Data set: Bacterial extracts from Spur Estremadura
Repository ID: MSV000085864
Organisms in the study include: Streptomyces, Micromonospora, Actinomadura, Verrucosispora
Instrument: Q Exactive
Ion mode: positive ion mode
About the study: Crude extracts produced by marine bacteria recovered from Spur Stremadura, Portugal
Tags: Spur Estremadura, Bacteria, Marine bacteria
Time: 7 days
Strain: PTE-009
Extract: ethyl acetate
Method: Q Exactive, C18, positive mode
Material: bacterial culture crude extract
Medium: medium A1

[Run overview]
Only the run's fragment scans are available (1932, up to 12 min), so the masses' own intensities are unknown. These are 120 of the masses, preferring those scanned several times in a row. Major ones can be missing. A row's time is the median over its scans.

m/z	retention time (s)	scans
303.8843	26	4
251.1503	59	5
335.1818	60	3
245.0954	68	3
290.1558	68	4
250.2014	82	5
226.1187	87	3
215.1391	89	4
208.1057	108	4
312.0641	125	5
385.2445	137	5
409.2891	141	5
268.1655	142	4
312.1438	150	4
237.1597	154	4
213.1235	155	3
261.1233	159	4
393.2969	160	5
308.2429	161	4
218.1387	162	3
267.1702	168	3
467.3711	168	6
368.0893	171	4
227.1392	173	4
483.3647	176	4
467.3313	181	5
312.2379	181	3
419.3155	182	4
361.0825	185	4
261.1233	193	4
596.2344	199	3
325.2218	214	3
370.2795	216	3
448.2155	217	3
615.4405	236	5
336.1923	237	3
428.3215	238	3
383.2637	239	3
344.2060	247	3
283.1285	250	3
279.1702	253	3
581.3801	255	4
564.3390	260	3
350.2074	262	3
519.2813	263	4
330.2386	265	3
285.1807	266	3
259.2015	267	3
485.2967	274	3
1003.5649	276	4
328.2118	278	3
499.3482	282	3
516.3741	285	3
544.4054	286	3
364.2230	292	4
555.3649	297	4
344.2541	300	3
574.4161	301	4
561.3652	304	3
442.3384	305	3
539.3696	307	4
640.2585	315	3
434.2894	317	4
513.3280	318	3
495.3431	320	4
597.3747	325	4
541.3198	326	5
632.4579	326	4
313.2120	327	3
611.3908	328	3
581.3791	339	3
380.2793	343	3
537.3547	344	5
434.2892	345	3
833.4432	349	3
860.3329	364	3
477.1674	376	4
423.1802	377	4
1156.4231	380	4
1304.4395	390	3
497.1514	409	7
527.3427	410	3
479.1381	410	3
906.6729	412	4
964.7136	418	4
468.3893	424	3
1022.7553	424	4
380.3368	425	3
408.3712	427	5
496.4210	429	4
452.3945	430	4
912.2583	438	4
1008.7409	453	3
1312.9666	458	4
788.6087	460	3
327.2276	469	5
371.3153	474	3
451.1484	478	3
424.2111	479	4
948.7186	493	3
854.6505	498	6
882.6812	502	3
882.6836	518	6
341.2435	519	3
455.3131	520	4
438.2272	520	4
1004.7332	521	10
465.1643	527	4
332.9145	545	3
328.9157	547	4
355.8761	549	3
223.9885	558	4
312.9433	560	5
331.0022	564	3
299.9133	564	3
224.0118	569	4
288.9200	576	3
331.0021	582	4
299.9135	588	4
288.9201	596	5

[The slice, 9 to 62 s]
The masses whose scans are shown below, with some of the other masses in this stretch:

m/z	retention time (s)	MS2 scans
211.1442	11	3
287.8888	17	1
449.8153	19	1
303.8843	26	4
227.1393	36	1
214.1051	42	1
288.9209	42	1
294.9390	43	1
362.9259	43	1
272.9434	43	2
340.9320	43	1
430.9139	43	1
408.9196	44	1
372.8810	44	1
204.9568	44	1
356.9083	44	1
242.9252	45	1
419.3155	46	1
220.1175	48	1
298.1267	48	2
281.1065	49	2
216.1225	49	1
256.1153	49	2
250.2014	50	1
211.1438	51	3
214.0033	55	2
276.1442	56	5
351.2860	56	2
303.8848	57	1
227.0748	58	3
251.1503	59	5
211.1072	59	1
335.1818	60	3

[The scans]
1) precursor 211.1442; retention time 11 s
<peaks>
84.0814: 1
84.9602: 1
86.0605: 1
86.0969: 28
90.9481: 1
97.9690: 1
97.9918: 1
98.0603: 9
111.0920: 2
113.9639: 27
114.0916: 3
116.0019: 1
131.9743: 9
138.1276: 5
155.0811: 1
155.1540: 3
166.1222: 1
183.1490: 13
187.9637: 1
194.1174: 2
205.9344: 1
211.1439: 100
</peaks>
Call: Likely formula C11H18N2O2 ([M+H]+, ion C11H19N2O2+).
Peak assignments:
- 211.1439 C11H19N2O2+ precursor
- 194.1174 C11H16NO2+ (loss of NH3)
- 183.1490 C10H19N2O+ (loss of CO)
- 155.1540 C9H19N2+ (loss of C2O2)
- 138.1276 C9H16N+ (loss of C2H3NO2)
- 114.0916 C6H12NO+ (loss of C5H7NO)
- 111.0920 C6H11N2+
- 98.0603 C5H8NO+
- 86.0969 C5H12N+
- 86.0605 C4H8NO+
- 84.0814 C5H10N+

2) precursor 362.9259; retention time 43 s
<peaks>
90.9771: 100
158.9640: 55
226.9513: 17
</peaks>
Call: Reads as salt cluster ion.

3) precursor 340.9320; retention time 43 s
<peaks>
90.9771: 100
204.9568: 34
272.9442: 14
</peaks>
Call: Reads as inorganic or metal-containing ion.

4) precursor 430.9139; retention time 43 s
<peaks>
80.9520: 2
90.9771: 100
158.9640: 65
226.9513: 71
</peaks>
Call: Reads as salt cluster ion.

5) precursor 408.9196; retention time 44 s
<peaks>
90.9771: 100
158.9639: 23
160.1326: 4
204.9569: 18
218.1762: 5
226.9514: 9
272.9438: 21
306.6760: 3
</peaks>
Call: Reads as inorganic or metal-containing ion.

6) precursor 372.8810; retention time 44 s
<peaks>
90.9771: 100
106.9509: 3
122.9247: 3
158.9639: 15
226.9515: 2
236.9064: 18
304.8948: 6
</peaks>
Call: Reads as inorganic or metal-containing ion.

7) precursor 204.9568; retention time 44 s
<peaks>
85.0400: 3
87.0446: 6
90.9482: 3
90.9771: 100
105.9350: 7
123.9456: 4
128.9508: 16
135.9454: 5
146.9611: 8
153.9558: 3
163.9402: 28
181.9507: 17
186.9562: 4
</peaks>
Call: Reads as inorganic or metal-containing ion.

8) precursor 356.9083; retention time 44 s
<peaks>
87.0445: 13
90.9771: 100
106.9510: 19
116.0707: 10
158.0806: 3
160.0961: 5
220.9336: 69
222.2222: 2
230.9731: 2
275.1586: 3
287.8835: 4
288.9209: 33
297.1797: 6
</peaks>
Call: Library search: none. No formula scored well. Fragments with one fitting formula: 116.0707 C5H10NO2+, 87.0445 C4H7O2+.

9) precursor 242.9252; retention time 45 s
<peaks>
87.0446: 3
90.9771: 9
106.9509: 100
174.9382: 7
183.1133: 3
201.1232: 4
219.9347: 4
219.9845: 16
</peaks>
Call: Reads as inorganic or metal-containing ion.

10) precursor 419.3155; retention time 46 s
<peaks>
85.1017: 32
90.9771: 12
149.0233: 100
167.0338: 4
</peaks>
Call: [M+H]+ of C26H42O4; probably Diisononyl phthalate, CC(C)CCCCCCOC(=O)c1ccccc1C(=O)OCCCCCCC(C)C or a near isomer.
Peak assignments:
- 149.0233 C8H5O3+
- 85.1017 C6H13+
Structure candidates for C26H42O4 [M+H]+, most likely first:
- Diisononyl phthalate, CC(C)CCCCCCOC(=O)c1ccccc1C(=O)OCCCCCCC(C)C, p=0.32
- Bis(3,5,5-trimethylhexyl) phthalate, CC(CCOC(=O)c1ccccc1C(=O)OCCC(C)CC(C)(C)C)CC(C)(C)C, p=0.04
- none of these, p=0.64

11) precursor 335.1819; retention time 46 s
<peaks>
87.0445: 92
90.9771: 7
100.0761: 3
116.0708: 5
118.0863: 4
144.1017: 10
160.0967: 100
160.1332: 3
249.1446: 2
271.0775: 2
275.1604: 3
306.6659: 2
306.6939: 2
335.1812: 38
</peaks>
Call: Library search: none. Formula candidates: C14H27N2O7+, score 0.13. Fragments with one fitting formula: 87.0445 C4H7O2+.

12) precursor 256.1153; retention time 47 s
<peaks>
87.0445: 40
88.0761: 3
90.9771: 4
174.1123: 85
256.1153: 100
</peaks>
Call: [M+Na]+ of C10H19NO5, probably 2-[2-acetyloxyethyl(2-hydroxyethyl)amino]ethyl acetate, CC(=O)OCCN(CCO)CCOC(C)=O.
Peak assignments:
- 256.1153 C10H19NNaO5+ precursor
- 174.1123 C8H16NO3+ (*CCN(CCO)CCOC(C)=O)
- 88.0761 C4H10NO+
- 87.0445 C4H7O2+ (*CCOC(C)=O)
Structure candidates for C10H19NO5 [M+Na]+, most likely first:
- 2-[2-acetyloxyethyl(2-hydroxyethyl)amino]ethyl acetate, CC(=O)OCCN(CCO)CCOC(C)=O, p=0.79
- none of these, p=0.21

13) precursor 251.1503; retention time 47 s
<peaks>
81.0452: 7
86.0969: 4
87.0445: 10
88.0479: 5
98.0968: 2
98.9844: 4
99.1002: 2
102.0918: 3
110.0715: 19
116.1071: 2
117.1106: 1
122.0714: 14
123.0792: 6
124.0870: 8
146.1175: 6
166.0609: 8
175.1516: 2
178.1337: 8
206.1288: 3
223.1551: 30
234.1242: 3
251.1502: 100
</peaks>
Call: Best ion formula, uncertain: C12H19N4O2+.
Peak assignments:
- 251.1502 C12H19N4O2+ precursor
- 234.1242 C12H16N3O2+ (loss of NH3)
- 223.1551 C11H19N4O+ (loss of CO)
- 206.1288 C11H16N3O+ (loss of CH3NO)
- 178.1337 C10H16N3+ (loss of C2H3NO2)
- 166.0609 C7H8N3O2+ (loss of C5H11N)
- 146.1175 C7H16NO2+
- 124.0870 C6H10N3+
- 122.0714 C6H8N3+
- 116.1071 C6H14NO+
- 110.0715 C5H8N3+
- 102.0918 C5H12NO+
- 98.0968 C6H12N+
- 87.0445 C4H7O2+
- 86.0969 C5H12N+
- 81.0452 C4H5N2+
Structure candidates for C12H18N4O2 [M+H]+, most likely first:
- CC(=CCCO)N(C=O)Cc1cnc(C)nc1N, p=0.20
- Cyclo(histidyl-leucyl), CC(C)CC1NC(=O)C(Cc2cnc[nH]2)NC1=O, p=0.12
- none of these, p=0.68

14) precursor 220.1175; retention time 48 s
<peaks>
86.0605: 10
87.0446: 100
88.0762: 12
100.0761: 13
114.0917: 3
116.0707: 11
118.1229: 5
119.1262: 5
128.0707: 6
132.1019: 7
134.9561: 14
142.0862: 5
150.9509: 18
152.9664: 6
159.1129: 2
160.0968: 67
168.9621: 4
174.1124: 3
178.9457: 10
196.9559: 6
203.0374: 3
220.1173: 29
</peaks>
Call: Likely formula C9H17NO5 ([M+H]+, ion C9H18NO5+).
Peak assignments:
- 220.1173 C9H18NO5+ precursor
- 160.0968 C7H14NO3+ (loss of C2H4O2)
- 142.0862 C7H12NO2+ (loss of C2H6O3)
- 132.1019 C6H14NO2+ (loss of C3H4O3)
- 128.0707 C6H10NO2+ (loss of C3H8O3)
- 118.1229 C6H16NO+
- 116.0707 C5H10NO2+
- 100.0761 C5H10NO+
- 88.0762 C4H10NO+
- 87.0446 C4H7O2+
- 86.0605 C4H8NO+

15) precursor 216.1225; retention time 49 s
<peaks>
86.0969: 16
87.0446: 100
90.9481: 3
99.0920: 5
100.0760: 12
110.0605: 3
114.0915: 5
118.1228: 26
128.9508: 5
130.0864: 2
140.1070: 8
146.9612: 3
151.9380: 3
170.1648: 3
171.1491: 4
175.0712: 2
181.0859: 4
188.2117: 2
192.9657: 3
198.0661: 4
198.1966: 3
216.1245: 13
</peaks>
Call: Likely formula C10H17NO4 ([M+H]+, ion C10H18NO4+).
Peak assignments:
- 216.1245 C10H18NO4+ precursor
- 140.1070 C8H14NO+ (loss of C2H4O3)
- 118.1228 C6H16NO+ (loss of C4H2O3)
- 114.0915 C6H12NO+
- 100.0760 C5H10NO+
- 87.0446 C4H7O2+
- 86.0969 C5H12N+

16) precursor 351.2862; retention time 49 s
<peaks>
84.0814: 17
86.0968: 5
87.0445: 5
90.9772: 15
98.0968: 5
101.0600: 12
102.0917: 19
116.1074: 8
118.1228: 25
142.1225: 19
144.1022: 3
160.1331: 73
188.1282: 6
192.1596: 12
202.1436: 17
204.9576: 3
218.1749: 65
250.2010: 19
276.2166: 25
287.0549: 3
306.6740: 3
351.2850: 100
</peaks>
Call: Likely formula C17H38N2O5 ([M+H]+, ion C17H39N2O5+).
Peak assignments:
- 351.2850 C17H39N2O5+ precursor
- 276.2166 C14H30NO4+ (loss of C3H9NO)
- 250.2010 C12H28NO4+
- 218.1749 C11H24NO3+
- 192.1596 C9H22NO3+
- 188.1282 C9H18NO3+
- 160.1331 C8H18NO2+
- 144.1022 C7H14NO2+
- 142.1225 C8H16NO+
- 118.1228 C6H16NO+
- 116.1074 C6H14NO+
- 102.0917 C5H12NO+
- 101.0600 C5H9O2+
- 98.0968 C6H12N+
- 87.0445 C4H7O2+
- 86.0968 C5H12N+
- 84.0814 C5H10N+

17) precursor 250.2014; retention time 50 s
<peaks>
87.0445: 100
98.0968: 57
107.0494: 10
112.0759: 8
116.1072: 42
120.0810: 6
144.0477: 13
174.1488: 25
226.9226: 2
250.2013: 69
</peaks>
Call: Best ion formula, uncertain: C12H28NO4+.
Peak assignments:
- 250.2013 C12H28NO4+ precursor
- 174.1488 C9H20NO2+ (loss of C3H8O2)
- 120.0810 C8H10N+
- 116.1072 C6H14NO+
- 112.0759 C6H10NO+
- 107.0494 C7H7O+
- 98.0968 C6H12N+
- 87.0445 C4H7O2+

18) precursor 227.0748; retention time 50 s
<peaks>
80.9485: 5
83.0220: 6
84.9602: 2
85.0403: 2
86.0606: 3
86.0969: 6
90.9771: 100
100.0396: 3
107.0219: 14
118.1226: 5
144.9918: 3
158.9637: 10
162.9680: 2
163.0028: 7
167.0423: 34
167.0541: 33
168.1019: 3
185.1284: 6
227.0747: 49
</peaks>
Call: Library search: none. No formula scored well. Precursor loses C2H4O2 to 167.0541.

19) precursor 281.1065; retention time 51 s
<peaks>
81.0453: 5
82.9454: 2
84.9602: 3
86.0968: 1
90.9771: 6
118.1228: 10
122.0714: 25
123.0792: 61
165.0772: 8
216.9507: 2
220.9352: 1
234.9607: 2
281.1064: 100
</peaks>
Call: Tentatively Cc1ncc(Cn2c(C)c(CCO)sc2=O)c(N)n1 (C12H16N4O2S, [M+H]+). A better scan would help confirm this.
Peak assignments:
- 281.1064 C12H17N4O2S+ precursor
- 165.0772 C7H9N4O+
- 122.0714 C6H8N3+
- 81.0453 C4H5N2+
Structure candidates for C12H16N4O2S [M+H]+, most likely first:
- Cc1ncc(Cn2c(C)c(CCO)sc2=O)c(N)n1, p=0.60
- none of these, p=0.40

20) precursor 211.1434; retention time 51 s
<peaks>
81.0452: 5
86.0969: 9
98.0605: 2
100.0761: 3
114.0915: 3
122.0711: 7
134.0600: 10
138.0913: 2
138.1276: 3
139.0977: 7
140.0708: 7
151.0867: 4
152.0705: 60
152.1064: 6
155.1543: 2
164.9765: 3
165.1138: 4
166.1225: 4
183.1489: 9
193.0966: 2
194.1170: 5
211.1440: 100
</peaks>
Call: Tentatively Cyclo(proline-leucine), CC(C)CC1NC(=O)C2CCCN2C1=O or a related isomer (C11H18N2O2, [M+H]+). Class: Carboxylic acids and derivatives.
Peak assignments:
- 211.1440 C11H19N2O2+ precursor
- 194.1170 C11H16NO2+ (loss of NH3)
- 183.1489 C10H19N2O+ (loss of CO)
- 166.1225 C10H16NO+ (loss of CH3NO)
- 152.1064 C9H14NO+ (loss of C2H5NO)
- 152.0705 C8H10NO2+ (loss of C3H9N)
- 151.0867 C8H11N2O+ (loss of C3H8O)
- 140.0708 C7H10NO2+ (loss of C4H9N)
- 138.1276 C9H16N+ (loss of C2H3NO2)
- 134.0600 C8H8NO+
- 114.0915 C6H12NO+ (loss of C5H7NO)
- 100.0761 C5H10NO+
- 86.0969 C5H12N+
- 81.0452 C4H5N2+
Structure candidates for C11H18N2O2 [M+H]+, most likely first:
- Cyclo(proline-leucine), CC(C)CC1NC(=O)C2CCCN2C1=O, p=0.34
- none of these, p=0.66

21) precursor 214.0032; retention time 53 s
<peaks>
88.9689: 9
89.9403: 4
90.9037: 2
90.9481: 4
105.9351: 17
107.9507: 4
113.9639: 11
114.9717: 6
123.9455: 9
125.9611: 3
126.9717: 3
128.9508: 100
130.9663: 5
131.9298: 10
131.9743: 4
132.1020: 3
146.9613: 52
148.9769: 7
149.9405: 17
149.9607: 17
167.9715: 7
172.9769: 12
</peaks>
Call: Reads as inorganic or metal-containing ion.

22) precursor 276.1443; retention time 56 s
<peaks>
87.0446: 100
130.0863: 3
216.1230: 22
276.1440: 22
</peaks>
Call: [M+H]+ of C12H21NO6, probably 2-[bis(2-acetyloxyethyl)amino]ethyl acetate, CC(=O)OCCN(CCOC(C)=O)CCOC(C)=O. Class: Carboxylic acids and derivatives.
Peak assignments:
- 276.1440 C12H22NO6+ precursor
- 216.1230 C10H18NO4+ (*CCN(CCOC(C)=O)CCOC(C)=O)
- 87.0446 C4H7O2+ (*CCOC(C)=O)
Structure candidates for C12H21NO6 [M+H]+, most likely first:
- 2-[bis(2-acetyloxyethyl)amino]ethyl acetate, CC(=O)OCCN(CCOC(C)=O)CCOC(C)=O, p=0.76
- none of these, p=0.24

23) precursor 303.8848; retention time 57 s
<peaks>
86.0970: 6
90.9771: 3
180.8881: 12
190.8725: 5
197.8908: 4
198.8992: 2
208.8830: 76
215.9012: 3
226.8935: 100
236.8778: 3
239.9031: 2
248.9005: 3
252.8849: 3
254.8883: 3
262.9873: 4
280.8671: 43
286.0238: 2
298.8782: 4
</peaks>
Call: Reads as inorganic or metal-containing ion.

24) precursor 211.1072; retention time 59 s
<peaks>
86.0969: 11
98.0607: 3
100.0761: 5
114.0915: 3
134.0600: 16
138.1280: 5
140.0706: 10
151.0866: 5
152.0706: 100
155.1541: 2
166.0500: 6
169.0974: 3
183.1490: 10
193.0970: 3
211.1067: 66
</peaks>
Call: Tentatively CC(=O)NCc1c(CO)cnc(C)c1O (C10H14N2O3, [M+H]+).
Peak assignments:
- 211.1067 C10H15N2O3+ precursor
- 166.0500 C8H8NO3+ (loss of C2H7N)
- 152.0706 C8H10NO2+ (loss of C2H5NO)
- 151.0866 C8H11N2O+ (loss of C2H4O2)
- 140.0706 C7H10NO2+ (loss of C3H5NO)
- 134.0600 C8H8NO+ (loss of C2H7NO2)
- 100.0761 C5H10NO+
- 86.0969 C5H12N+
Structure candidates for C10H14N2O3 [M+H]+, most likely first:
- CC(=O)NCc1c(CO)cnc(C)c1O, p=0.52
- none of these, p=0.48

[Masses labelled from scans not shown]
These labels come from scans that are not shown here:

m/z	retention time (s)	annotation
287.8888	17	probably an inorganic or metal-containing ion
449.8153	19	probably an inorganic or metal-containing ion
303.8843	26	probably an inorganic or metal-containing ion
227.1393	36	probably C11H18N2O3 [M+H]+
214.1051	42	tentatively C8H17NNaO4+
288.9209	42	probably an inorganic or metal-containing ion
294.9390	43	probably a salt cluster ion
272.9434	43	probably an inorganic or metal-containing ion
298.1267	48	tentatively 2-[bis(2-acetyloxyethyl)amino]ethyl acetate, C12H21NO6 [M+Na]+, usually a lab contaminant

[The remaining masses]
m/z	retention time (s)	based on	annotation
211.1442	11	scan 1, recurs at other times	probably C11H18N2O2 [M+H]+ (perhaps background, or a peak's tail)
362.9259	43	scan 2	probably a salt cluster ion
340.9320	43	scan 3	probably an inorganic or metal-containing ion
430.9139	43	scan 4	probably a salt cluster ion
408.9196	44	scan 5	probably an inorganic or metal-containing ion
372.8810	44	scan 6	probably an inorganic or metal-containing ion
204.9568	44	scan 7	probably an inorganic or metal-containing ion
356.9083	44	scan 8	not assigned
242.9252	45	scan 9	probably an inorganic or metal-containing ion
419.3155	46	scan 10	likely Diisononyl phthalate or an isomer, C26H42O4 [M+H]+, usually a lab contaminant
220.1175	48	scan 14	probably C9H17NO5 [M+H]+
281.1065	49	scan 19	tentatively Cc1ncc(Cn2c(C)c(CCO)sc2=O)c(N)n1, C12H16N4O2S [M+H]+
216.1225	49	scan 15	probably C10H17NO4 [M+H]+
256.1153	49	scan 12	likely 2-[2-acetyloxyethyl(2-hydroxyethyl)amino]ethyl acetate, C10H19NO5 [M+Na]+
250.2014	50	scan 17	tentatively C12H28NO4+
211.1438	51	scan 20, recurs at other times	tentatively Cyclo(proline-leucine) or an isomer, C11H18N2O2 [M+H]+ (perhaps background, or a peak's tail)
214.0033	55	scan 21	probably an inorganic or metal-containing ion
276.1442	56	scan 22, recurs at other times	likely 2-[bis(2-acetyloxyethyl)amino]ethyl acetate, C12H21NO6 [M+H]+, usually a lab contaminant (perhaps background, or a peak's tail)
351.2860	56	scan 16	probably C17H38N2O5 [M+H]+
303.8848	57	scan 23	probably an inorganic or metal-containing ion
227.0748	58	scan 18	not assigned
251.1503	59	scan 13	tentatively C12H19N4O2+
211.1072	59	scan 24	tentatively CC(=O)NCc1c(CO)cnc(C)c1O, C10H14N2O3 [M+H]+
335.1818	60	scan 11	not assigned